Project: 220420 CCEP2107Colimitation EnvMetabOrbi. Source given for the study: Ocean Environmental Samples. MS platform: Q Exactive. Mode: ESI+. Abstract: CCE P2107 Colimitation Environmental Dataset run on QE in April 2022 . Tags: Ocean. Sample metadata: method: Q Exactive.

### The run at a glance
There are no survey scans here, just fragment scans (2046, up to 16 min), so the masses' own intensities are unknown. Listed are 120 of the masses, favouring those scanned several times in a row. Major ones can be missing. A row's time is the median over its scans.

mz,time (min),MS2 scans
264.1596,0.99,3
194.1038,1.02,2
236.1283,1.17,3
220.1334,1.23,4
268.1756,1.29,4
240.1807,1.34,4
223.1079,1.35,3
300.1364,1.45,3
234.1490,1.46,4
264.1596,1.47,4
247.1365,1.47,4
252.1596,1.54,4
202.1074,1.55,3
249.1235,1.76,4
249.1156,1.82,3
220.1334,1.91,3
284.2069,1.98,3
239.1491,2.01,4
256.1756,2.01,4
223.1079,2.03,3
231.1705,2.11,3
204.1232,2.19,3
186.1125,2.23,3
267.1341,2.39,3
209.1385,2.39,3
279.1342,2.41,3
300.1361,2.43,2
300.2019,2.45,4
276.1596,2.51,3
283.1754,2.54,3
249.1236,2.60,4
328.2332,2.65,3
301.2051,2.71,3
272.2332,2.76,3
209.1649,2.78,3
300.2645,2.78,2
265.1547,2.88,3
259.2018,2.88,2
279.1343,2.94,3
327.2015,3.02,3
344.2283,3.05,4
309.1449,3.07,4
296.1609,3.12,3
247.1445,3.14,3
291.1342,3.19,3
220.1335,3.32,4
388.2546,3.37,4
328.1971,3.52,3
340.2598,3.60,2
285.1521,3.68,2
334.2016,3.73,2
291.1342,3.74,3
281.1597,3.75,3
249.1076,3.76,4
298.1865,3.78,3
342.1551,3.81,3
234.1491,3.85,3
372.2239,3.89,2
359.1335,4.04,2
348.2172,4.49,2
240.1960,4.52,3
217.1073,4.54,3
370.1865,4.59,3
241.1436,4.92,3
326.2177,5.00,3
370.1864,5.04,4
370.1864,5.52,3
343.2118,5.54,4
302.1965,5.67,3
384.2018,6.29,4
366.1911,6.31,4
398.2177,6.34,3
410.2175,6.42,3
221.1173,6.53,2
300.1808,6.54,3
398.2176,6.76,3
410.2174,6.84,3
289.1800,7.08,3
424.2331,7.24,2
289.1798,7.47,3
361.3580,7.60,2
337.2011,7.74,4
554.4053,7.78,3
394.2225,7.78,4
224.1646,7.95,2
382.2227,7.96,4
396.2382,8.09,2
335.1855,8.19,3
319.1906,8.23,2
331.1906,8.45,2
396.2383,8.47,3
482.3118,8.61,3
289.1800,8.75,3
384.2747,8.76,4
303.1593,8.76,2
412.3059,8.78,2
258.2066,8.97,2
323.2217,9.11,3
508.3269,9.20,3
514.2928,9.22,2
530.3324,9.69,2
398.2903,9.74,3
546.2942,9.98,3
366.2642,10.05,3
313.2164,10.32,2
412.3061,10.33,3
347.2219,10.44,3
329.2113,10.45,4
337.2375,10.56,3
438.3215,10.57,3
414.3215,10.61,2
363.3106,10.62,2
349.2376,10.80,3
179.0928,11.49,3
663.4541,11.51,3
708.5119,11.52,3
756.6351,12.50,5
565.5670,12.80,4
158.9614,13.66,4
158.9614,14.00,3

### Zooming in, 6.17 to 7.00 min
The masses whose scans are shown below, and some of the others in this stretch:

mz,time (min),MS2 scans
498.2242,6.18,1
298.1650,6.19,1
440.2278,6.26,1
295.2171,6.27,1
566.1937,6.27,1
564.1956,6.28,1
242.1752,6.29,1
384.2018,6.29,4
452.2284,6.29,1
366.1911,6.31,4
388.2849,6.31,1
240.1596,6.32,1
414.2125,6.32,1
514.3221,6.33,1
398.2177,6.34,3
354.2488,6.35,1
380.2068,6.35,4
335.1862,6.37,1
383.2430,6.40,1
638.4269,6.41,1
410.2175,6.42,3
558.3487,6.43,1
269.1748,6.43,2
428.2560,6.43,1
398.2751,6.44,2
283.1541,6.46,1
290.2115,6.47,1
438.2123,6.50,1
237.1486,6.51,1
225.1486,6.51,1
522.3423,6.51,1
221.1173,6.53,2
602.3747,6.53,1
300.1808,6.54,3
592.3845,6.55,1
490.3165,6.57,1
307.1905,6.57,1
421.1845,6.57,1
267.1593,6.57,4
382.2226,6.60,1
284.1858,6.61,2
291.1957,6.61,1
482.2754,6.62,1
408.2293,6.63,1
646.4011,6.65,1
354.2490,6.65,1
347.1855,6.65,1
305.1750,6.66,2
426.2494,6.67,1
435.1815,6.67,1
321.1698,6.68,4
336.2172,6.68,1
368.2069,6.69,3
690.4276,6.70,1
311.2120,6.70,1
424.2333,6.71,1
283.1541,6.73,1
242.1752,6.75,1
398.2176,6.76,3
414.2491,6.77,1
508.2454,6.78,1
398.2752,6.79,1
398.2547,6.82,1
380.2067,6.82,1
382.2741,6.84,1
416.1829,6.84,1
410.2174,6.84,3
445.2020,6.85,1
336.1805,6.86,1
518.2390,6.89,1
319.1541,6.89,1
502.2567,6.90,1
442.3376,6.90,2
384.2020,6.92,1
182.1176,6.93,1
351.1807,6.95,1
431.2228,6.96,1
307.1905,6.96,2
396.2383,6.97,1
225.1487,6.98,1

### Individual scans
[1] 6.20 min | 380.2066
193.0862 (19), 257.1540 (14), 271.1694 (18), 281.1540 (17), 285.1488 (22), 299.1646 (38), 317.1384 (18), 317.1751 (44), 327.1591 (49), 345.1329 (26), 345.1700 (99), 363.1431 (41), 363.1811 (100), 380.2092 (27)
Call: The ion is C20H30NO6+.
Assigned peaks: m/z 380.2092 C20H30NO6+ precursor | m/z 363.1811 C20H27O6+ (NH3 lost) | m/z 345.1700 C20H25O5+ (H2O + NH3 lost) | m/z 327.1591 C20H23O4+ (2 H2O + NH3 lost) | m/z 317.1751 C19H25O4+ (CH5NO2 lost) | m/z 317.1384 C18H21O5+ | m/z 299.1646 C19H23O3+ | m/z 285.1488 C18H21O3+ | m/z 281.1540 C19H21O2+ | m/z 271.1694 C18H23O2+ | m/z 257.1540 C17H21O2+ | m/z 193.0862 C11H13O3+

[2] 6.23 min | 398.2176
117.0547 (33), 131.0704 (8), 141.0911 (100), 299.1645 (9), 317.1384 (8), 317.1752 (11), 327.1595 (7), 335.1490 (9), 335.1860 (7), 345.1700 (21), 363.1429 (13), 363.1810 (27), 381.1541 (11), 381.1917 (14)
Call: Likely formula C20H28O7 ([M+NH4]+, ion C20H32NO7+).
Assigned peaks: m/z 381.1917 C20H29O7+ (NH3 lost) | m/z 363.1810 C20H27O6+ (H2O + NH3 lost) | m/z 345.1700 C20H25O5+ (2 H2O + NH3 lost) | m/z 335.1860 C19H27O5+ (CH5NO2 lost) | m/z 335.1490 C18H23O6+ | m/z 327.1595 C20H23O4+ | m/z 317.1752 C19H25O4+ | m/z 317.1384 C18H21O5+ | m/z 299.1645 C19H23O3+ | m/z 141.0911 C8H13O2+ | m/z 131.0704 C6H11O3+ | m/z 117.0547 C5H9O3+

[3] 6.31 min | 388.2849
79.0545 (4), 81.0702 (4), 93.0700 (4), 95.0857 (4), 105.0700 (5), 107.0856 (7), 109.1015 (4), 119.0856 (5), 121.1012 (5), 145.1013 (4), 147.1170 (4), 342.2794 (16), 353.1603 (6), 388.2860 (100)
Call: Likely formula C24H37NO3 ([M+H]+, ion C24H38NO3+).
Assigned peaks: m/z 388.2860 C24H38NO3+ precursor | m/z 342.2794 C23H36NO+ (CH2O2 lost) | m/z 147.1170 C11H15+ | m/z 119.0856 C9H11+ | m/z 109.1015 C8H13+ | m/z 107.0856 C8H11+ | m/z 105.0700 C8H9+ | m/z 95.0857 C7H11+ | m/z 93.0700 C7H9+ | m/z 81.0702 C6H9+ | m/z 79.0545 C6H7+

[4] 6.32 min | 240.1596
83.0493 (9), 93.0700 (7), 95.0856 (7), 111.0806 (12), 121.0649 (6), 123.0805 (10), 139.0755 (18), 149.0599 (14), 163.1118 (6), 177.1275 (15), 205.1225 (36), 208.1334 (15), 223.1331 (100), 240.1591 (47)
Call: The ion is C13H22NO3+.
Assigned peaks: m/z 240.1591 C13H22NO3+ precursor | m/z 223.1331 C13H19O3+ (NH3 lost) | m/z 208.1334 C12H18NO2+ (CH4O lost) | m/z 205.1225 C13H17O2+ (H2O + NH3 lost) | m/z 177.1275 C12H17O+ (CH5NO2 lost) | m/z 163.1118 C11H15O+ (C2H7NO2 lost) | m/z 139.0755 C8H11O2+ | m/z 123.0805 C8H11O+ | m/z 121.0649 C8H9O+ | m/z 111.0806 C7H11O+ | m/z 95.0856 C7H11+ | m/z 93.0700 C7H9+ | m/z 83.0493 C5H7O+

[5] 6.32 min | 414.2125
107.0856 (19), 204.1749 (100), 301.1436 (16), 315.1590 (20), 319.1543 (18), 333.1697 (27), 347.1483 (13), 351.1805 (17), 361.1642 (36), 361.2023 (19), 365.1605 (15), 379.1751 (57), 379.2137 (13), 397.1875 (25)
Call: The ion is C20H32NO8+.
Assigned peaks: m/z 379.1751 C20H27O7+ (H2O + NH3 lost) | m/z 365.1605 C19H25O7+ | m/z 361.1642 C20H25O6+ (2 H2O + NH3 lost) | m/z 351.1805 C19H27O6+ (CH5NO2 lost) | m/z 347.1483 C19H23O6+ | m/z 333.1697 C19H25O5+ | m/z 319.1543 C18H23O5+ | m/z 315.1590 C19H23O4+ | m/z 301.1436 C18H21O4+ | m/z 204.1749 C14H22N+ | m/z 107.0856 C8H11+

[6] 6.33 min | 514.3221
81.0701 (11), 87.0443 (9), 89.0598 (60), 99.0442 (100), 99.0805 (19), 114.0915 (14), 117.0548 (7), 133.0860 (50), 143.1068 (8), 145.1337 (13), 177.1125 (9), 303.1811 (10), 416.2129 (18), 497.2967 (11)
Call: Likely formula C23H44O11 ([M+NH4]+, ion C23H48NO11+).
Assigned peaks: m/z 497.2967 C23H45O11+ (NH3 lost) | m/z 416.2129 C16H34NO11+ (C7H14 lost) | m/z 177.1125 C8H17O4+ | m/z 143.1068 C8H15O2+ | m/z 117.0548 C5H9O3+ | m/z 99.0805 C6H11O+ | m/z 99.0442 C5H7O2+ | m/z 89.0598 C4H9O2+ | m/z 87.0443 C4H7O2+ | m/z 81.0701 C6H9+

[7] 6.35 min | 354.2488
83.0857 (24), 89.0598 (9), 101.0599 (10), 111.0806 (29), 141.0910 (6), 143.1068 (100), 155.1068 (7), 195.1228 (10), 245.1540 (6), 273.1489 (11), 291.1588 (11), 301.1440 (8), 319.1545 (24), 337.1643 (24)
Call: Likely formula C16H32O7 ([M+NH4]+, ion C16H36NO7+).
Assigned peaks: m/z 195.1228 C8H19O5+ | m/z 155.1068 C9H15O2+ | m/z 143.1068 C8H15O2+ | m/z 141.0910 C8H13O2+ | m/z 111.0806 C7H11O+ | m/z 101.0599 C5H9O2+ | m/z 89.0598 C4H9O2+ | m/z 83.0857 C6H11+

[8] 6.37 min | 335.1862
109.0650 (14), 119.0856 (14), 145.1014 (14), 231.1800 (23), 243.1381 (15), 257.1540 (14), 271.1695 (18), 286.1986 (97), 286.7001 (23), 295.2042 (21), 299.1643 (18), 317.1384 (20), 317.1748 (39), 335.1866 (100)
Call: Best ion formula, uncertain: C19H27O5+.
Assigned peaks: m/z 335.1866 C19H27O5+ precursor | m/z 317.1748 C19H25O4+ (H2O lost) | m/z 299.1643 C19H23O3+ (2 H2O lost) | m/z 271.1695 C18H23O2+ (CH2O2 + H2O lost) | m/z 257.1540 C17H21O2+ (C2H6O3 lost) | m/z 243.1381 C16H19O2+ (C3H8O3 lost) | m/z 119.0856 C9H11+ | m/z 109.0650 C7H9O+

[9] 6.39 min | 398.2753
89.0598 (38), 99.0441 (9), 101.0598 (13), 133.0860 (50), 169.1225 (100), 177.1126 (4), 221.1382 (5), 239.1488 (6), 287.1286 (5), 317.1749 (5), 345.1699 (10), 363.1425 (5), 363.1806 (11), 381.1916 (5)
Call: Likely formula C18H36O8 ([M+NH4]+, ion C18H40NO8+).
Assigned peaks: m/z 239.1488 C10H23O6+ | m/z 221.1382 C10H21O5+ | m/z 177.1126 C8H17O4+ | m/z 169.1225 C10H17O2+ | m/z 101.0598 C5H9O2+ | m/z 99.0441 C5H7O2+ | m/z 89.0598 C4H9O2+

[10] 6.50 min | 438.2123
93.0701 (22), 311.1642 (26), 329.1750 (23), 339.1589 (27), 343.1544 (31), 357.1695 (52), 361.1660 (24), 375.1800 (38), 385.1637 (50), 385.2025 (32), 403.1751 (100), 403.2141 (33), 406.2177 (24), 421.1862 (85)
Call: Likely formula C22H28O8 ([M+NH4]+, ion C22H32NO8+).
Assigned peaks: m/z 421.1862 C22H29O8+ (NH3 lost) | m/z 403.1751 C22H27O7+ (H2O + NH3 lost) | m/z 375.1800 C21H27O6+ (CH5NO2 lost) | m/z 361.1660 C20H25O6+ (C2H7NO2 lost) | m/z 357.1695 C21H25O5+ | m/z 343.1544 C20H23O5+ | m/z 339.1589 C21H23O4+ | m/z 329.1750 C20H25O4+ | m/z 311.1642 C20H23O3+ | m/z 93.0701 C7H9+

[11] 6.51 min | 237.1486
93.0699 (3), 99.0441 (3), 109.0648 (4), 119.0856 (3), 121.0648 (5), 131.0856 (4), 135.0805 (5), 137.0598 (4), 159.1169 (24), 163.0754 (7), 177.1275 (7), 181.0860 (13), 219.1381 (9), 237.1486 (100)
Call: Likely formula C14H20O3 ([M+H]+, ion C14H21O3+).
Assigned peaks: m/z 237.1486 C14H21O3+ precursor | m/z 219.1381 C14H19O2+ (H2O lost) | m/z 181.0860 C10H13O3+ (C4H8 lost) | m/z 177.1275 C12H17O+ (C2H4O2 lost) | m/z 163.0754 C10H11O2+ (C4H10O lost) | m/z 159.1169 C12H15+ (C2H6O3 lost) | m/z 137.0598 C8H9O2+ | m/z 135.0805 C9H11O+ | m/z 131.0856 C10H11+ | m/z 121.0648 C8H9O+ | m/z 119.0856 C9H11+ | m/z 109.0648 C7H9O+ | m/z 99.0441 C5H7O2+ | m/z 93.0699 C7H9+

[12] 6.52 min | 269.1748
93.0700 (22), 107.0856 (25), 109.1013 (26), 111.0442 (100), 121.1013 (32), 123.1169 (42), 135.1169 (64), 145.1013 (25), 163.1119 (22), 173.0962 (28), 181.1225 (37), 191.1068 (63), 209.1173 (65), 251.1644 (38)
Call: Likely formula C15H24O4 ([M+H]+, ion C15H25O4+).
Assigned peaks: m/z 251.1644 C15H23O3+ (H2O lost) | m/z 209.1173 C12H17O3+ (C3H8O lost) | m/z 191.1068 C12H15O2+ | m/z 181.1225 C11H17O2+ (C4H8O2 lost) | m/z 173.0962 C12H13O+ | m/z 163.1119 C11H15O+ | m/z 135.1169 C10H15+ | m/z 123.1169 C9H15+ | m/z 111.0442 C6H7O2+ | m/z 109.1013 C8H13+ | m/z 107.0856 C8H11+ | m/z 93.0700 C7H9+

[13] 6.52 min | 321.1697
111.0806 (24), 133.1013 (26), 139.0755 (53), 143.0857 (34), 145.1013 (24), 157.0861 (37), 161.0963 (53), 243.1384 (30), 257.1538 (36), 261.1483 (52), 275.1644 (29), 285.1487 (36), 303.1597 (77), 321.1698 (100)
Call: The ion is C18H25O5+.
Assigned peaks: m/z 321.1698 C18H25O5+ precursor | m/z 303.1597 C18H23O4+ (H2O lost) | m/z 285.1487 C18H21O3+ (2 H2O lost) | m/z 275.1644 C17H23O3+ (CH2O2 lost) | m/z 261.1483 C16H21O3+ (C2H4O2 lost) | m/z 257.1538 C17H21O2+ (CH2O2 + H2O lost) | m/z 243.1384 C16H19O2+ (C2H6O3 lost) | m/z 161.0963 C11H13O+ | m/z 157.0861 C8H13O3+ | m/z 143.0857 C11H11+ | m/z 139.0755 C8H11O2+ | m/z 111.0806 C7H11O+

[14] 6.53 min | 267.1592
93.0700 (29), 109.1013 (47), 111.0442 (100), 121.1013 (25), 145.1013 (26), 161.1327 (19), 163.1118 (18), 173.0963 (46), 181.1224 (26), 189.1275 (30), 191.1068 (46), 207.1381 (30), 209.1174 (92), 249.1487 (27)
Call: The ion is C15H23O4+.
Assigned peaks: m/z 249.1487 C15H21O3+ (H2O lost) | m/z 209.1174 C12H17O3+ (C3H6O lost) | m/z 207.1381 C13H19O2+ (C2H4O2 lost) | m/z 191.1068 C12H15O2+ (C3H8O2 lost) | m/z 189.1275 C13H17O+ (C2H6O3 lost) | m/z 181.1224 C11H17O2+ (C4H6O2 lost) | m/z 173.0963 C12H13O+ | m/z 163.1118 C11H15O+ | m/z 161.1327 C12H17+ | m/z 111.0442 C6H7O2+ | m/z 109.1013 C8H13+ | m/z 93.0700 C7H9+

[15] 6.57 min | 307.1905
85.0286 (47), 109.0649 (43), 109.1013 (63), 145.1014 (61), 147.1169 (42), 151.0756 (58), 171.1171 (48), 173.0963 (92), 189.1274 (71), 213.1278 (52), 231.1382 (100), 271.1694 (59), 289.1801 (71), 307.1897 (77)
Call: The ion is C18H27O4+.
Assigned peaks: m/z 307.1897 C18H27O4+ precursor | m/z 289.1801 C18H25O3+ (H2O lost) | m/z 271.1694 C18H23O2+ (2 H2O lost) | m/z 231.1382 C15H19O2+ (C3H8O2 lost) | m/z 213.1278 C15H17O+ | m/z 189.1274 C13H17O+ | m/z 173.0963 C12H13O+ | m/z 171.1171 C13H15+ | m/z 151.0756 C9H11O2+ | m/z 147.1169 C11H15+ | m/z 109.1013 C8H13+ | m/z 109.0649 C7H9O+ | m/z 85.0286 C4H5O2+

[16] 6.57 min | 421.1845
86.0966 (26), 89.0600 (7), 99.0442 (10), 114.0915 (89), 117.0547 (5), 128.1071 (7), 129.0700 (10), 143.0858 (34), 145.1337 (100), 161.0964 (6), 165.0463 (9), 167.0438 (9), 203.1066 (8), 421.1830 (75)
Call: Comes out with scan 10, and together they fit one molecule, C22H28O8, as [M+NH4]+ there and [M+H]+ here. From this scan alone: Low-mass fragments fit 145.1337 C7H17N2O+, 143.0858 C11H11+, 129.0700 C10H9+, 128.1071 C7H14NO+, 117.0547 C5H9O3+, 114.0915 C6H12NO+, 99.0442 C5H7O2+, 89.0600 C4H9O2+, 86.0966 C5H12N+. Often a marker: 86.0966 (leucine or isoleucine immonium); isomers are possible. No formula scored well. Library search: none.

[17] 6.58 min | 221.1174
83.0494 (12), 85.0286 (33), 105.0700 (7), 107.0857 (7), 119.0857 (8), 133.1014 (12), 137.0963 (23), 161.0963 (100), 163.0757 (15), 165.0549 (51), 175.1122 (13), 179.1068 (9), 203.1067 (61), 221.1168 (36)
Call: The ion is C13H17O3+.
Assigned peaks: m/z 221.1168 C13H17O3+ precursor | m/z 203.1067 C13H15O2+ (H2O lost) | m/z 179.1068 C11H15O2+ (C2H2O lost) | m/z 175.1122 C12H15O+ (CH2O2 lost) | m/z 165.0549 C9H9O3+ (C4H8 lost) | m/z 163.0757 C10H11O2+ (C3H6O lost) | m/z 161.0963 C11H13O+ (C2H4O2 lost) | m/z 137.0963 C9H13O+ (C4H4O2 lost) | m/z 119.0857 C9H11+ | m/z 107.0857 C8H11+ | m/z 105.0700 C8H9+ | m/z 85.0286 C4H5O2+ | m/z 83.0494 C5H7O+

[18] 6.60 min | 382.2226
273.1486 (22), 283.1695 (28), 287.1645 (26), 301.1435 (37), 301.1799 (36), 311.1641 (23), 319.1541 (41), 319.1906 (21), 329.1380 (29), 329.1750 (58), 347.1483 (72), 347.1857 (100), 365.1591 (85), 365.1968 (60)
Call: Likely formula C20H28O6 ([M+NH4]+, ion C20H32NO6+).
Assigned peaks: m/z 365.1968 C20H29O6+ (NH3 lost) | m/z 347.1857 C20H27O5+ (H2O + NH3 lost) | m/z 329.1750 C20H25O4+ (2 H2O + NH3 lost) | m/z 319.1906 C19H27O4+ (CH5NO2 lost) | m/z 319.1541 C18H23O5+ | m/z 311.1641 C20H23O3+ | m/z 301.1799 C19H25O3+ | m/z 301.1435 C18H21O4+ | m/z 287.1645 C18H23O3+ | m/z 283.1695 C19H23O2+ | m/z 273.1486 C17H21O3+

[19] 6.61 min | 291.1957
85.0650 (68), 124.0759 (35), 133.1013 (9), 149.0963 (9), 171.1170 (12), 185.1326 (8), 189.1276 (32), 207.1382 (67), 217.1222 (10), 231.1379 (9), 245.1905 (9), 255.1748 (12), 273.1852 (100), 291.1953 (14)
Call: The ion is C18H27O3+.
Assigned peaks: m/z 291.1953 C18H27O3+ precursor | m/z 273.1852 C18H25O2+ (H2O lost) | m/z 255.1748 C18H23O+ (2 H2O lost) | m/z 245.1905 C17H25O+ (CH2O2 lost) | m/z 231.1379 C15H19O2+ (C3H8O lost) | m/z 217.1222 C14H17O2+ (C4H10O lost) | m/z 207.1382 C13H19O2+ (C5H8O lost) | m/z 189.1276 C13H17O+ | m/z 185.1326 C14H17+ | m/z 171.1170 C13H15+ | m/z 149.0963 C10H13O+ | m/z 85.0650 C5H9O+

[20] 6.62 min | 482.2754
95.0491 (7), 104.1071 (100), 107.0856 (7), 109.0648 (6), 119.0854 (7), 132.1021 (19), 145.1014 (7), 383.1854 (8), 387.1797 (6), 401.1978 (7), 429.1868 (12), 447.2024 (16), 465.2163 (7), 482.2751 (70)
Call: Best ion formula, uncertain: C25H40NO8+.
Assigned peaks: m/z 482.2751 C25H40NO8+ precursor | m/z 387.1797 C22H27O6+ | m/z 383.1854 C23H27O5+ | m/z 132.1021 C6H14NO2+ | m/z 119.0854 C9H11+ | m/z 109.0648 C7H9O+ | m/z 107.0856 C8H11+ | m/z 104.1071 C5H14NO+ | m/z 95.0491 C6H7O+

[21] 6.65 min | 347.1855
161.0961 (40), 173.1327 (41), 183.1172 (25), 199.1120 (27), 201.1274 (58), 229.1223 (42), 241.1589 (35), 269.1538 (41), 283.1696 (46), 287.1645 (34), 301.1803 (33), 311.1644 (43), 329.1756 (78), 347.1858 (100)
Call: The ion is C20H27O5+.
Assigned peaks: m/z 347.1858 C20H27O5+ precursor | m/z 329.1756 C20H25O4+ (H2O lost) | m/z 311.1644 C20H23O3+ (2 H2O lost) | m/z 301.1803 C19H25O3+ (CH2O2 lost) | m/z 287.1645 C18H23O3+ (C2H4O2 lost) | m/z 283.1696 C19H23O2+ (CH2O2 + H2O lost) | m/z 269.1538 C18H21O2+ (C2H6O3 lost) | m/z 241.1589 C17H21O+ | m/z 229.1223 C15H17O2+ | m/z 201.1274 C14H17O+ | m/z 199.1120 C14H15O+ | m/z 183.1172 C14H15+ | m/z 173.1327 C13H17+ | m/z 161.0961 C11H13O+

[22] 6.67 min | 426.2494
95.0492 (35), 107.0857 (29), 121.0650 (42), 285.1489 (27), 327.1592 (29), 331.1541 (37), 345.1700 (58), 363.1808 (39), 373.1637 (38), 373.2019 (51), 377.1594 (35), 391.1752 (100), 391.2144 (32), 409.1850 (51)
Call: Likely formula C22H32O7 ([M+NH4]+, ion C22H36NO7+).
Assigned peaks: m/z 373.2019 C22H29O5+ (2 H2O + NH3 lost) | m/z 363.1808 C20H27O6+ | m/z 345.1700 C20H25O5+ | m/z 331.1541 C19H23O5+ | m/z 327.1592 C20H23O4+ | m/z 121.0650 C8H9O+ | m/z 107.0857 C8H11+ | m/z 95.0492 C6H7O+

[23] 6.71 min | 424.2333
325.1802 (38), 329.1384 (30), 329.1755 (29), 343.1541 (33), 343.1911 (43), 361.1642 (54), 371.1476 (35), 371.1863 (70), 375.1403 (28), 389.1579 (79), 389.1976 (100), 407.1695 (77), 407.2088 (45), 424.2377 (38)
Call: Likely formula C22H30O7 ([M+NH4]+, ion C22H34NO7+).
Assigned peaks: m/z 424.2377 C22H34NO7+ precursor | m/z 371.1863 C22H27O5+ (2 H2O + NH3 lost) | m/z 361.1642 C20H25O6+ | m/z 343.1911 C21H27O4+ | m/z 343.1541 C20H23O5+ | m/z 329.1755 C20H25O4+ | m/z 329.1384 C19H21O5+ | m/z 325.1802 C21H25O3+

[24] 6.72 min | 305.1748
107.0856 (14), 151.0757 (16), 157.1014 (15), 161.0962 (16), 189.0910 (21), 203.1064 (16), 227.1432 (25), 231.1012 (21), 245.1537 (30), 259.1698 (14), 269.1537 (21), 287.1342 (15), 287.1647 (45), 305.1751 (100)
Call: The ion is C18H25O4+.
Assigned peaks: m/z 305.1751 C18H25O4+ precursor | m/z 287.1647 C18H23O3+ (H2O lost) | m/z 269.1537 C18H21O2+ (2 H2O lost) | m/z 259.1698 C17H23O2+ (CH2O2 lost) | m/z 245.1537 C16H21O2+ (C2H4O2 lost) | m/z 231.1012 C14H15O3+ (C4H10O lost) | m/z 227.1432 C16H19O+ (C2H6O3 lost) | m/z 203.1064 C13H15O2+ | m/z 189.0910 C12H13O2+ | m/z 161.0962 C11H13O+ | m/z 157.1014 C12H13+ | m/z 151.0757 C9H11O2+ | m/z 107.0856 C8H11+

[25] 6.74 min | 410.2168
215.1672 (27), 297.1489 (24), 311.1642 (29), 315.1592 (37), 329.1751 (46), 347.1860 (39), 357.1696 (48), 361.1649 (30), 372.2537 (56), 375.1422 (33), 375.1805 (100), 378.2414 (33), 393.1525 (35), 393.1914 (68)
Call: The ion is C21H32NO7+.
Assigned peaks: m/z 393.1914 C21H29O7+ (NH3 lost) | m/z 375.1805 C21H27O6+ (H2O + NH3 lost) | m/z 361.1649 C20H25O6+ | m/z 357.1696 C21H25O5+ (2 H2O + NH3 lost) | m/z 347.1860 C20H27O5+ (CH5NO2 lost) | m/z 329.1751 C20H25O4+ | m/z 315.1592 C19H23O4+ | m/z 311.1642 C20H23O3+ | m/z 297.1489 C19H21O3+ | m/z 215.1672 C15H21N+•

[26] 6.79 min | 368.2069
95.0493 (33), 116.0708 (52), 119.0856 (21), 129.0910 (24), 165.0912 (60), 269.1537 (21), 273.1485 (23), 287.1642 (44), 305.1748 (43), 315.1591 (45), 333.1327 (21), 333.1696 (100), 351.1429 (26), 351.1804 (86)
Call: The ion is C19H30NO6+.
Assigned peaks: m/z 351.1804 C19H27O6+ (NH3 lost) | m/z 333.1696 C19H25O5+ (H2O + NH3 lost) | m/z 315.1591 C19H23O4+ (2 H2O + NH3 lost) | m/z 305.1748 C18H25O4+ (CH5NO2 lost) | m/z 287.1642 C18H23O3+ | m/z 273.1485 C17H21O3+ | m/z 269.1537 C18H21O2+ | m/z 165.0912 C10H13O2+ | m/z 129.0910 C7H13O2+ | m/z 119.0856 C9H11+ | m/z 95.0493 C6H7O+

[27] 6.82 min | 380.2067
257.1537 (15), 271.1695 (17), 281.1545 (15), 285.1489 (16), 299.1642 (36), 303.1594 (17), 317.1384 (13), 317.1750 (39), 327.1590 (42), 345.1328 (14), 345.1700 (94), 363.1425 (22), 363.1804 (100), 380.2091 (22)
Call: Likely formula C20H26O6 ([M+NH4]+, ion C20H30NO6+).
Assigned peaks: m/z 380.2091 C20H30NO6+ precursor | m/z 363.1804 C20H27O6+ (NH3 lost) | m/z 345.1700 C20H25O5+ (H2O + NH3 lost) | m/z 327.1590 C20H23O4+ (2 H2O + NH3 lost) | m/z 317.1750 C19H25O4+ (CH5NO2 lost) | m/z 317.1384 C18H21O5+ | m/z 303.1594 C18H23O4+ (C2H7NO2 lost) | m/z 299.1642 C19H23O3+ | m/z 285.1489 C18H21O3+ | m/z 281.1545 C19H21O2+ | m/z 271.1695 C18H23O2+ | m/z 257.1537 C17H21O2+

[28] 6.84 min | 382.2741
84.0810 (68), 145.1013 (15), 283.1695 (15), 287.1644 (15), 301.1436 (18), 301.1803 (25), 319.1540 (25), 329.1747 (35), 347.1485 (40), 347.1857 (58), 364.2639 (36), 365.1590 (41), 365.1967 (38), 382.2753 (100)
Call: Neutral losses: H2O to 364.2639. Low-mass fragments fit 84.0810 C5H10N+. Often a marker: 84.0810 (lysine or pipecolate immonium); isomers are possible. No formula scored well. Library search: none.

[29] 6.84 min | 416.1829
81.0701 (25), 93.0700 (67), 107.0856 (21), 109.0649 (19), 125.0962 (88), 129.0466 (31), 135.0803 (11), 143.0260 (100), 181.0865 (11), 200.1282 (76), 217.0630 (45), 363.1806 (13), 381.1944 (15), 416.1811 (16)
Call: Low-mass fragments fit 135.0803 C9H11O+, 125.0962 C8H13O+, 109.0649 C7H9O+, 107.0856 C8H11+, 93.0700 C7H9+, 81.0701 C6H9+. Tentative formulas, best first: C19H31NO7P+ 0.09. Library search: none.

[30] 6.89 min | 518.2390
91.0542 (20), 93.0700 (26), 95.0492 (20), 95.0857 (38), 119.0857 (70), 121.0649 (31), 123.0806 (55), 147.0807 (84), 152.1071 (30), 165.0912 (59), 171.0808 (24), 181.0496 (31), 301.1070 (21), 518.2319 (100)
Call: Tentative formulas, best first: C27H36NO9+ 0.78. Under C27H36NO9+: assigned product ions: 301.1070 C17H17O5+, 181.0496 C9H9O4+, 171.0808 C12H11O+, 165.0912 C10H13O2+, 152.1071 C9H14NO+, 147.0807 C10H11O+, 123.0806 C8H11O+, 121.0649 C8H9O+, 119.0857 C9H11+, 95.0857 C7H11+, 95.0492 C6H7O+, 93.0700 C7H9+, 91.0542 C7H7+. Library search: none.

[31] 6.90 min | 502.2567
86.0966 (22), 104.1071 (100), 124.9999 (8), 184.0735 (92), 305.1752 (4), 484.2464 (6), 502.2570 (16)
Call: Likely the lipid PC 16:4 (C24H40NO8P, [M+H]+).
Assigned peaks: m/z 502.2570 C24H41NO8P+ precursor | m/z 484.2464 C24H39NO7P+ (H2O lost) | m/z 184.0735 C5H15NO4P+ | m/z 124.9999 C2H6O4P+ | m/z 104.1071 C5H14NO+ | m/z 86.0966 C5H12N+

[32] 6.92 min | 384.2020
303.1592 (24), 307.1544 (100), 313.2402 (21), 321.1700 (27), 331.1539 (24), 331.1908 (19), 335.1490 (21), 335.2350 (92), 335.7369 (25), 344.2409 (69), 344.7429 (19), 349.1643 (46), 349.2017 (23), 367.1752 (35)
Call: Likely formula C19H26O7 ([M+NH4]+, ion C19H30NO7+).
Assigned peaks: m/z 367.1752 C19H27O7+ (NH3 lost) | m/z 349.1643 C19H25O6+ (H2O + NH3 lost) | m/z 335.1490 C18H23O6+ | m/z 331.1539 C19H23O5+ (2 H2O + NH3 lost) | m/z 321.1700 C18H25O5+ (CH5NO2 lost) | m/z 307.1544 C17H23O5+ (C2H7NO2 lost) | m/z 303.1592 C18H23O4+

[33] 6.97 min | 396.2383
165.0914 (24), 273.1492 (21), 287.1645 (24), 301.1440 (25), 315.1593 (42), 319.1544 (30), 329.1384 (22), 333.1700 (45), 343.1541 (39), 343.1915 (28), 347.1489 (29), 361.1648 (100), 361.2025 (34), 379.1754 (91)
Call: Likely formula C21H30O6 ([M+NH4]+, ion C21H34NO6+).
Assigned peaks: m/z 343.1915 C21H27O4+ (2 H2O + NH3 lost) | m/z 333.1700 C19H25O5+ | m/z 319.1544 C18H23O5+ | m/z 315.1593 C19H23O4+ | m/z 301.1440 C18H21O4+ | m/z 287.1645 C18H23O3+ | m/z 165.0914 C10H13O2+

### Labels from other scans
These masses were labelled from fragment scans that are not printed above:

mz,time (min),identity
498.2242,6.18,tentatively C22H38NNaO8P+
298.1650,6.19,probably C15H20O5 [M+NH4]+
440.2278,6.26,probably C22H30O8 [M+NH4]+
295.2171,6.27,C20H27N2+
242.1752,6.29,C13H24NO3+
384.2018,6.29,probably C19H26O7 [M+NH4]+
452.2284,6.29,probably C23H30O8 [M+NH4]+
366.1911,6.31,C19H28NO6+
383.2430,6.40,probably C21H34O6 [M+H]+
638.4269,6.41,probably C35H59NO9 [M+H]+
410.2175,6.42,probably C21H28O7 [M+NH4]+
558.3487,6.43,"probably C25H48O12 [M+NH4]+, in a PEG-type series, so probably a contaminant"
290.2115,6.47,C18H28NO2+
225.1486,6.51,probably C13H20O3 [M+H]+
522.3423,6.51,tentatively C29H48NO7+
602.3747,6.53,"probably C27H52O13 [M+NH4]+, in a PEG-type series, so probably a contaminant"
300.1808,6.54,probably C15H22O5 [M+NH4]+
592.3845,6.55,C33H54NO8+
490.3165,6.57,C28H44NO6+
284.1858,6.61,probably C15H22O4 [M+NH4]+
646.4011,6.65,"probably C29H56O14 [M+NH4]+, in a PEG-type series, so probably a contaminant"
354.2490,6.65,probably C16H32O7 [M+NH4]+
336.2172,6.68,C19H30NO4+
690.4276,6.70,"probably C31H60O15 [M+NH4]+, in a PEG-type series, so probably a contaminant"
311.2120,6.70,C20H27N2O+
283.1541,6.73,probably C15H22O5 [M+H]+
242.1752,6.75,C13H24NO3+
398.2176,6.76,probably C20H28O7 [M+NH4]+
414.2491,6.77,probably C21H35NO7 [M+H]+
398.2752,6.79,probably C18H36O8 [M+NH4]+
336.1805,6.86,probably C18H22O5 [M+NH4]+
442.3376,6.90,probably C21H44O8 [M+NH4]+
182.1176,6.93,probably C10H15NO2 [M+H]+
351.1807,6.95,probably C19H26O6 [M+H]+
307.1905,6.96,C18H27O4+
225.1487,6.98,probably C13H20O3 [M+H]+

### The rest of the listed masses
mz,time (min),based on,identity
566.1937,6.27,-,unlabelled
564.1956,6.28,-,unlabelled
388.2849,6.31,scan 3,probably C24H37NO3 [M+H]+
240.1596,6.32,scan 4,C13H22NO3+
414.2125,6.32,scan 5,C20H32NO8+
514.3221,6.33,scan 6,"probably C23H44O11 [M+NH4]+, in a PEG-type series, so probably a contaminant"
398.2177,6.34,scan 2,probably C20H28O7 [M+NH4]+
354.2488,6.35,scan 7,probably C16H32O7 [M+NH4]+
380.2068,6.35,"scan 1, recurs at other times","C20H30NO6+ (perhaps background, or a peak's tail)"
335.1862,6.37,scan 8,tentatively C19H27O5+
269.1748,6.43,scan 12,probably C15H24O4 [M+H]+
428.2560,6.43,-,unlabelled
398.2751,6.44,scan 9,probably C18H36O8 [M+NH4]+
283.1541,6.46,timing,probably [M+H]+ of the molecule that gives 300.1808 (C15H22O5)
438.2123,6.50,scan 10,probably C22H28O8 [M+NH4]+
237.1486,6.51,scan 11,probably C14H20O3 [M+H]+
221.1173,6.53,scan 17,C13H17O3+
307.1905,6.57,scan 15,C18H27O4+
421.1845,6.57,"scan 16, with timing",probably [M+H]+ of the molecule that gives 438.2123 (C22H28O8)
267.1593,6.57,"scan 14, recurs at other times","C15H23O4+ (perhaps background, or a peak's tail)"
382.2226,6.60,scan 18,probably C20H28O6 [M+NH4]+
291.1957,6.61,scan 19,C18H27O3+
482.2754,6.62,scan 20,tentatively C25H40NO8+
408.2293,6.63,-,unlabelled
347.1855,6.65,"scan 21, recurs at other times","C20H27O5+ (perhaps background, or a peak's tail)"
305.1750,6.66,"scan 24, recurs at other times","C18H25O4+ (perhaps background, or a peak's tail)"
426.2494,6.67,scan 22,probably C22H32O7 [M+NH4]+
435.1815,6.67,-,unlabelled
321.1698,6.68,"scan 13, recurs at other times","C18H25O5+ (perhaps background, or a peak's tail)"
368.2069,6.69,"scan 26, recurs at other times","C19H30NO6+ (perhaps background, or a peak's tail)"
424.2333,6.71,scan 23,probably C22H30O7 [M+NH4]+
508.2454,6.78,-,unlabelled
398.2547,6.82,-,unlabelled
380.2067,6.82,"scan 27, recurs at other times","probably C20H26O6 [M+NH4]+ (perhaps background, or a peak's tail)"
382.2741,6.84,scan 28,unlabelled
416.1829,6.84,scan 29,unlabelled
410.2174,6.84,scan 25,C21H32NO7+
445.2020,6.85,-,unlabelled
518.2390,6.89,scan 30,unlabelled
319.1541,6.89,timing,probably [M+H]+ of the molecule that gives 336.1805 (C18H22O5)
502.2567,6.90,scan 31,"likely PC 16:4, C24H40NO8P [M+H]+"
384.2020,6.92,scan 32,probably C19H26O7 [M+NH4]+
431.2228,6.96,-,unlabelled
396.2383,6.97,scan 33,probably C21H30O6 [M+NH4]+

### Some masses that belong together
- At 6.50 min, 2 masses probably come from one molecule, C22H28O8: 438.2123 [M+NH4]+ and 421.1845 [M+H]+.
- At 6.54 min, 2 masses probably come from one molecule, C15H22O5: 300.1808 [M+NH4]+ and 283.1541 [M+H]+.
- At 6.86 min, 2 masses probably come from one molecule, C18H22O5: 336.1805 [M+NH4]+ and 319.1541 [M+H]+.